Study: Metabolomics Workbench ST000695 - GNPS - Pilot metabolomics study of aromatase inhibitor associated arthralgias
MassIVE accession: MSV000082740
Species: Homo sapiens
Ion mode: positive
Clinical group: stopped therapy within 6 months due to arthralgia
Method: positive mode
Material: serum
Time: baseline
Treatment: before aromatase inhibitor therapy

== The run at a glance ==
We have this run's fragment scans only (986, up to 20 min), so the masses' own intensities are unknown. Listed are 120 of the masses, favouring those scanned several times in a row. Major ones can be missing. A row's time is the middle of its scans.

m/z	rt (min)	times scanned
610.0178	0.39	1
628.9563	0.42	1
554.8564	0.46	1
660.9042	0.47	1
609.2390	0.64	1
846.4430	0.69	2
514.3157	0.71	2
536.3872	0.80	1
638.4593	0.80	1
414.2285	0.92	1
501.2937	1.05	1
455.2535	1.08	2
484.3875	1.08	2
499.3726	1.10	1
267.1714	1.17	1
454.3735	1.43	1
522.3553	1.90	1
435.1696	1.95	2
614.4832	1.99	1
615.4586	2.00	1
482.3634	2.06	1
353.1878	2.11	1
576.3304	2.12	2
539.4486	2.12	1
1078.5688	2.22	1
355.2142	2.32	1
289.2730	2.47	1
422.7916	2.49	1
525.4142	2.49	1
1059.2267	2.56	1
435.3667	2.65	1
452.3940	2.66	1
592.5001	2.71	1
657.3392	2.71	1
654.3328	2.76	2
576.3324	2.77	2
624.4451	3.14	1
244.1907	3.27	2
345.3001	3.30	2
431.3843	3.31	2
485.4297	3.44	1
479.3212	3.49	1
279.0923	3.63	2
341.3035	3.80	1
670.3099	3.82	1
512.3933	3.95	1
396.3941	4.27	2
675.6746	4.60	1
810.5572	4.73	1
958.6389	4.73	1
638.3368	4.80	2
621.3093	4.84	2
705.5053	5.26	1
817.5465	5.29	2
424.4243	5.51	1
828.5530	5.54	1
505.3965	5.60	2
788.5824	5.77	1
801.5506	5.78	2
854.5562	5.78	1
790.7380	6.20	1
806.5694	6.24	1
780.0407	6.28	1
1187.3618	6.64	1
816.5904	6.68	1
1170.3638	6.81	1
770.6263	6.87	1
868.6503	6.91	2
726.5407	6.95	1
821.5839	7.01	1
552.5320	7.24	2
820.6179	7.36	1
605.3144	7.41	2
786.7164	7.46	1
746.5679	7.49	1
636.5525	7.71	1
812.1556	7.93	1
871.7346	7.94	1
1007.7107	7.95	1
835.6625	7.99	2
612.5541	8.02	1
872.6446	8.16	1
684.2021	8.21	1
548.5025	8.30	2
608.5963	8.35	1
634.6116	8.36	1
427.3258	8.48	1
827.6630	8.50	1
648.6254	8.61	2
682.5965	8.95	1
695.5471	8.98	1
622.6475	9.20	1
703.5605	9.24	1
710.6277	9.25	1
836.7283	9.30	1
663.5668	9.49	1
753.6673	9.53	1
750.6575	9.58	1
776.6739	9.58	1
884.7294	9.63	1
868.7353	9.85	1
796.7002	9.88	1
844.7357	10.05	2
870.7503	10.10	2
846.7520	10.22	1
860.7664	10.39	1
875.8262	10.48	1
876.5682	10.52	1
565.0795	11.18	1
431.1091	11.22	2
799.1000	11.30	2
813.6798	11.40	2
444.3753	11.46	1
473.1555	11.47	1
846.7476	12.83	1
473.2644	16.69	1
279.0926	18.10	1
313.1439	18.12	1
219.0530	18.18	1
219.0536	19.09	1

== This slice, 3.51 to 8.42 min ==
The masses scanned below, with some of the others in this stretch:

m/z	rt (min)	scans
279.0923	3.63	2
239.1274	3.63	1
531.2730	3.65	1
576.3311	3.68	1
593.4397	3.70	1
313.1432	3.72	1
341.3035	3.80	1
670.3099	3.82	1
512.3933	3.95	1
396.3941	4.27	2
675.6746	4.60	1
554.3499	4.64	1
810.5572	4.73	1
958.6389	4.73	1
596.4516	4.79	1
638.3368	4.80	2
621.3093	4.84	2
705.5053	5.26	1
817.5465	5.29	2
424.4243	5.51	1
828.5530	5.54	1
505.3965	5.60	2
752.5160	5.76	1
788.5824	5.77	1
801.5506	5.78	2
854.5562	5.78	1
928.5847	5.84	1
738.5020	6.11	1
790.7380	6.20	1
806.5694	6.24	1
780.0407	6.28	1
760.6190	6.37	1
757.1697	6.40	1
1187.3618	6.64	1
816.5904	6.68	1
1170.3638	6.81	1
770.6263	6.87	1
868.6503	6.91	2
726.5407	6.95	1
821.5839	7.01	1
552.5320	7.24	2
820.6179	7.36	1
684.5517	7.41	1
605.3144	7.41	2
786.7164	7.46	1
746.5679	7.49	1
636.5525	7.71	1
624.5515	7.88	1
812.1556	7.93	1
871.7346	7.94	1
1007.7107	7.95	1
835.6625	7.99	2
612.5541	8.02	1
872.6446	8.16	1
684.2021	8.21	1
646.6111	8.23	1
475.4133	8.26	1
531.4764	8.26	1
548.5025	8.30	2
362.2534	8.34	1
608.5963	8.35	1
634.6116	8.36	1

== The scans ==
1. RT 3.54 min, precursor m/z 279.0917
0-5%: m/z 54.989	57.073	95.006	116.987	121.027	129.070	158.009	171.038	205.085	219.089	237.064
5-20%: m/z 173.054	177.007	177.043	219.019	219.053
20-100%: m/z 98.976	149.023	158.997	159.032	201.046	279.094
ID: Ion formula C18H16OP+; adduct and structure open. Some main peaks are unassigned, so the spectrum may be mixed.

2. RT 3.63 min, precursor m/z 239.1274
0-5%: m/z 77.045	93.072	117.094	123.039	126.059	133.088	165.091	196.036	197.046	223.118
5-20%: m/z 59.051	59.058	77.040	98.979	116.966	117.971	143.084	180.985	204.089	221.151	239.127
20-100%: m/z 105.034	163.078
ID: Ion formula probably C13H19O4+. This spectrum alone may not be enough to confirm it.

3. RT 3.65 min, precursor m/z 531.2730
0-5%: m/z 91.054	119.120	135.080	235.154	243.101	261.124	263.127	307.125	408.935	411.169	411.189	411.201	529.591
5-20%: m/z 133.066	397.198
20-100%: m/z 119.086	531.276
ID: Ion formula probably C33H39O6+. Another ion of the same compound would help confirm this.
Peaks:
  m/z 119.086 C9H11+
  m/z 133.066 C9H9O+
  m/z 235.154 C11H23O5+
  m/z 243.101 C15H15O3+
  m/z 263.127 C15H19O4+
  m/z 397.198 C31H25+
  m/z 531.276 C33H39O6+ (precursor)

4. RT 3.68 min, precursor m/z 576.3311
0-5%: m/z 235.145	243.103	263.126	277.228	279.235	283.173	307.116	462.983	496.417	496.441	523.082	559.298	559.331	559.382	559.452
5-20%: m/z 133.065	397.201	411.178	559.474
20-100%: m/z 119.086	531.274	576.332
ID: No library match. No confident formula. Losses from the precursor: C2H7N to 531.274. Fragments with one fitting formula: 119.086 C9H11+.

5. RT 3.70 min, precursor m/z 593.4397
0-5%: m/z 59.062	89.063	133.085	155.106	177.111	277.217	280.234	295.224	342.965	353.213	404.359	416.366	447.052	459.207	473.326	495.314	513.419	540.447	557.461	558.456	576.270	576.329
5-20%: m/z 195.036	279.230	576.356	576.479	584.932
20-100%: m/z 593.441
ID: Ion formula probably C35H61O7+.

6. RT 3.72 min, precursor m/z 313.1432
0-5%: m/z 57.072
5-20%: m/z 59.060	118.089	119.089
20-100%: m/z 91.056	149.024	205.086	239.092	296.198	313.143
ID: Likely Benzyl butyl phthalate, CCCCOC(=O)c1ccccc1C(=O)OCc1ccccc1 or a close isomer (C19H20O4, [M+H]+). Likely class: Benzene and substituted derivatives.
Possible structures for C19H20O4 [M+H]+ (probability):
  0.46 Benzyl butyl phthalate, CCCCOC(=O)c1ccccc1C(=O)OCc1ccccc1
  0.54 none of these
Peaks:
  m/z 91.056 C7H7+
  m/z 149.024 C8H5O3+
  m/z 205.086 C12H13O3+
  m/z 313.143 C19H21O4+ (precursor)

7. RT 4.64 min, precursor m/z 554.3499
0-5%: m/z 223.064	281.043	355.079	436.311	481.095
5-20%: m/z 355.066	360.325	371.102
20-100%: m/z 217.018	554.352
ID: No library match. Tentative formulas, best first: C30H52NO6S+ 0.27.

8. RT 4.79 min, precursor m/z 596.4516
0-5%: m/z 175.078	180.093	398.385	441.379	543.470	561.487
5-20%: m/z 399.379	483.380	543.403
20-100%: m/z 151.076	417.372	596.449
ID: C34H62NO7+; most likely C34H58O7 as [M+NH4]+. No structure assigned.
Possible structures for C34H58O7 [M+NH4]+ (probability):
  0.08 Cc1c(OC2OC(CO)C(O)C(O)C2O)cc2c(c1C)OC(C)(CCCC(C)CCCC(C)CCCC(C)C)CC2 (in silico)
  0.05 Cc1c(C)c2c(c(C3OC(CO)C(O)C(O)C3O)c1O)CCC(C)(CCCC(C)CCCC(C)CCCC(C)C)O2
  0.87 none of these
Peaks:
  m/z 151.076 C9H11O2+
  m/z 417.372 C28H49O2+
  m/z 543.403 C34H55O5+ (loss of 2 H2O + NH3)
  m/z 596.449 C34H62NO7+ (precursor)

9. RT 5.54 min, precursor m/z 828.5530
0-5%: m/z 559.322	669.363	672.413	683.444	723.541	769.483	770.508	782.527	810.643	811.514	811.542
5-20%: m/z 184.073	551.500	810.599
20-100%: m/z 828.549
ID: Precursor ion composition C41H83NO13P+; no structure assigned.
Peaks:
  m/z 184.073 C5H15NO4P+
  m/z 672.413 C31H63NO12P+
  m/z 769.483 C38H74O13P+ (loss of C3H9N)

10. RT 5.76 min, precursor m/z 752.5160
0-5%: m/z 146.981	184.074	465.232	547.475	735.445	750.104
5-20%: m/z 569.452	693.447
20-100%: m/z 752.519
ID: C40H76NNaO8P+; most likely C40H76NO8P as [M+Na]+. No structure assigned.
Peaks:
  m/z 146.981 C2H5NaO4P+
  m/z 693.447 C37H67NaO8P+ (loss of C3H9N)
  m/z 752.519 C40H76NNaO8P+ (precursor)

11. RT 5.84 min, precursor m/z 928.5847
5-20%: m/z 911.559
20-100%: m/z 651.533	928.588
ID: Tentatively the lipid PI 40:6 (C49H83O13P, [M+NH4]+). This scan alone may not settle the call.

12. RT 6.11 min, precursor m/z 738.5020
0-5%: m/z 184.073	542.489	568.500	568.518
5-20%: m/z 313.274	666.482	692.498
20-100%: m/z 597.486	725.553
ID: Fragments are those of a phosphatidylethanolamine. Mass fits PE 36:5, C41H72NO8P, as [M+H]+.
Peaks:
  m/z 313.274 C19H37O3+
  m/z 666.482 C38H69NO6P+ (loss of C3H4O2)
  m/z 692.498 C40H71NO6P+ (loss of CH2O2)

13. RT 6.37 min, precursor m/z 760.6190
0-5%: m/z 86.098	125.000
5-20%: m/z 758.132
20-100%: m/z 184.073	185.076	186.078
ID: [M+H]+ of PC O-35:1, C43H86NO7P (rule-based lipid annotation).
Peaks:
  m/z 125.000 C2H6O4P+
  m/z 184.073 C5H15NO4P+

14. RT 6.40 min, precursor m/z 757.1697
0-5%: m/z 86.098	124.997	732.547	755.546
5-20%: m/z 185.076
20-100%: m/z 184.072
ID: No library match. Tentative formulas, best first: C22H37N4O25+ 0.09.

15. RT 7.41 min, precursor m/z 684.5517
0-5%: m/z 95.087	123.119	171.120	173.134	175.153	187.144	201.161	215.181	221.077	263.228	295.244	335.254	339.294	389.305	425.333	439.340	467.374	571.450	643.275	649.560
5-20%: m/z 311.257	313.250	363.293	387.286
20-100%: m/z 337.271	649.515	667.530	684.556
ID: Ion formula probably C43H74NO5+. This scan alone may not settle the call.

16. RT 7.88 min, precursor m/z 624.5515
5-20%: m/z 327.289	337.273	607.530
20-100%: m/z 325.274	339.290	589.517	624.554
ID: The fragments point to diacylglycerol: DG 17:1_18:1, C38H70O5, [M+NH4]+. Chain lengths come from the fragments; sn-positions and double-bond positions are open.
Peaks:
  m/z 325.274 C20H37O3+
  m/z 327.289 C20H39O3+
  m/z 337.273 C21H37O3+
  m/z 339.290 C21H39O3+
  m/z 589.517 C38H69O4+ (loss of H2O + NH3)
  m/z 607.530 C38H71O5+ (loss of NH3)
  m/z 624.554 C38H74NO5+ (precursor)

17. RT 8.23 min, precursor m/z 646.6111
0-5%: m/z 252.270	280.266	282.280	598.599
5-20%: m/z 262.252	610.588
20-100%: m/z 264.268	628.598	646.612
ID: Ion formula C42H80NO3+; adduct and structure open.

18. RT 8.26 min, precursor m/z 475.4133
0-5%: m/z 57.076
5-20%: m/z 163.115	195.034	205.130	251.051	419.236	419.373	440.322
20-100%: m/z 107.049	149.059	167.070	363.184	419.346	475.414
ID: Ion formula probably C31H55O3+. This scan alone may not settle the call.

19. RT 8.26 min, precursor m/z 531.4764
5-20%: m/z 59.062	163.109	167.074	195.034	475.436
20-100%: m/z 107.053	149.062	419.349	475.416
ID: Ion formula C35H63O3+; adduct and structure open. Another ion of the same compound would help confirm this.

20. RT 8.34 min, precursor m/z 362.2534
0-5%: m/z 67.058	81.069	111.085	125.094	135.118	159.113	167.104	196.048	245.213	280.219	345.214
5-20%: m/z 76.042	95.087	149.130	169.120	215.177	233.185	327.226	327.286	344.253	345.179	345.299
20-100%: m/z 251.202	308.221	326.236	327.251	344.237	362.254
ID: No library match. Tentative formulas, best first: C18H36NO6+ 0.18. Losses from the precursor: 2 H2O to 326.236.

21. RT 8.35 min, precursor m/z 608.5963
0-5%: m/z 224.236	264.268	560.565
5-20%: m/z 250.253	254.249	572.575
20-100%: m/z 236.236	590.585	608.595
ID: Tentatively the lipid Cer 39:1;O2 (C39H77NO3, [M+H]+).
Peaks:
  m/z 236.236 C16H30N+
  m/z 250.253 C17H32N+
  m/z 254.249 C16H32NO+
  m/z 572.575 C39H74NO+ (loss of 2 H2O)
  m/z 590.585 C39H76NO2+ (loss of H2O)
  m/z 608.595 C39H78NO3+ (precursor)

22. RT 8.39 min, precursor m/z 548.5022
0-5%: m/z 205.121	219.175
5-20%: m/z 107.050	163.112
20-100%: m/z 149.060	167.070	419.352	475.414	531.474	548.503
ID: Likely Irganox 1076, CCCCCCCCCCCCCCCCCCOC(=O)CCc1cc(C(C)(C)C)c(O)c(C(C)(C)C)c1 or a close isomer (C35H62O3, [M+NH4]+). Likely class: Fatty Acyls.
Peaks:
  m/z 107.050 C7H7O+
  m/z 149.060 C9H9O2+
  m/z 163.112 C11H15O+
  m/z 167.070 C9H11O3+
  m/z 419.352 C27H47O3+
  m/z 475.414 C31H55O3+ (loss of C4H11N)
  m/z 531.474 C35H63O3+ (loss of NH3)
  m/z 548.503 C35H66NO3+ (precursor)

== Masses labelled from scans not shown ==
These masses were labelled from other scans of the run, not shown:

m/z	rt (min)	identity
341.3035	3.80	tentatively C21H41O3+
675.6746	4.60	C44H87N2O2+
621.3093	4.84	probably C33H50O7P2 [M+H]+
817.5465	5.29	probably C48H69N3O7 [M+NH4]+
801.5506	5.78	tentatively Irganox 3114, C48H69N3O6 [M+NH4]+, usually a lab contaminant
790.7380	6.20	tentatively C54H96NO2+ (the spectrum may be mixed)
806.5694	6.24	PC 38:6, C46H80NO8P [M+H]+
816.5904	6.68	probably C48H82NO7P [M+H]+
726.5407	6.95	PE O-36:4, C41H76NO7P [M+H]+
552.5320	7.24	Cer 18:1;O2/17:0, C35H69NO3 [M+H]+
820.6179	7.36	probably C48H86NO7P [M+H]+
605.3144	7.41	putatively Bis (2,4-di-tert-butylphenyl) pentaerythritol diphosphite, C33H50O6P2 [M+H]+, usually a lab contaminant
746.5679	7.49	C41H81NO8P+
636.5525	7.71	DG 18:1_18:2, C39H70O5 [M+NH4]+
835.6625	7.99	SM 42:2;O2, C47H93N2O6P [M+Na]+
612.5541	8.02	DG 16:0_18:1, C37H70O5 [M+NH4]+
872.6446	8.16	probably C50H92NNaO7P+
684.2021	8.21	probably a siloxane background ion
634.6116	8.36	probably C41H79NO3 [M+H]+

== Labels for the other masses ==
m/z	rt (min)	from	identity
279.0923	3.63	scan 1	probably C18H16OP+ (the spectrum may be mixed)
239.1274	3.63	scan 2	tentatively C13H19O4+
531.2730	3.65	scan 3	tentatively C33H39O6+
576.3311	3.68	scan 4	unknown
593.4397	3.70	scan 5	tentatively C35H61O7+
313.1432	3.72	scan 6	likely Benzyl butyl phthalate or an isomer, C19H20O4 [M+H]+, usually a lab contaminant
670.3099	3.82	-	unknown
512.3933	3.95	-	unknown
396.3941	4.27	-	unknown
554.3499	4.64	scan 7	unknown
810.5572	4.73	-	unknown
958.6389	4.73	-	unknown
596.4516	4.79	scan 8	probably C34H58O7 [M+NH4]+
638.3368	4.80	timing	probably [M+NH4]+ of the molecule that gives 621.3093 (C33H50O7P2)
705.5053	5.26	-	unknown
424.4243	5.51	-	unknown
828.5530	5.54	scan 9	C41H83NO13P+
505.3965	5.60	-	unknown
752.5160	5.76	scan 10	probably C40H76NO8P [M+Na]+
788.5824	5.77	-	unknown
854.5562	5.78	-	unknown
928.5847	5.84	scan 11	tentatively PI 40:6, C49H83O13P [M+NH4]+
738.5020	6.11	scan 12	PE 36:5, C41H72NO8P [M+H]+
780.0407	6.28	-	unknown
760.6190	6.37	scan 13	PC O-35:1, C43H86NO7P [M+H]+
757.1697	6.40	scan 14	unknown
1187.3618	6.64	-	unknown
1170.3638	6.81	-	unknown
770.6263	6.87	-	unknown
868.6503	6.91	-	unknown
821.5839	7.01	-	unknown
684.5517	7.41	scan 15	tentatively C43H74NO5+
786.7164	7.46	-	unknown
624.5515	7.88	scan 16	DG 17:1_18:1, C38H70O5 [M+NH4]+
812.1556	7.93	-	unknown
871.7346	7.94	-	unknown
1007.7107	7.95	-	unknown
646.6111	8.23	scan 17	probably C42H80NO3+
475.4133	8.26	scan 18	tentatively C31H55O3+
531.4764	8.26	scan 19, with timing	probably [M+H]+ of the molecule that gives 548.5025 (likely Irganox 1076 or an isomer), usually a lab contaminant
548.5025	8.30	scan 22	likely Irganox 1076 or an isomer, C35H62O3 [M+NH4]+, usually a lab contaminant
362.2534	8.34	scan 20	unknown
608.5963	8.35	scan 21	tentatively Cer 39:1;O2, C39H77NO3 [M+H]+

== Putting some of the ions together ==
- At 4.84 min, 2 masses probably come from one molecule, C33H50O7P2: 621.3093 [M+H]+ and 638.3368 [M+NH4]+.
- At 8.30 min, 2 masses probably come from one molecule, likely Irganox 1076 or an isomer (C35H62O3), usually a lab contaminant: 548.5025 [M+NH4]+ and 531.4764 [M+H]+.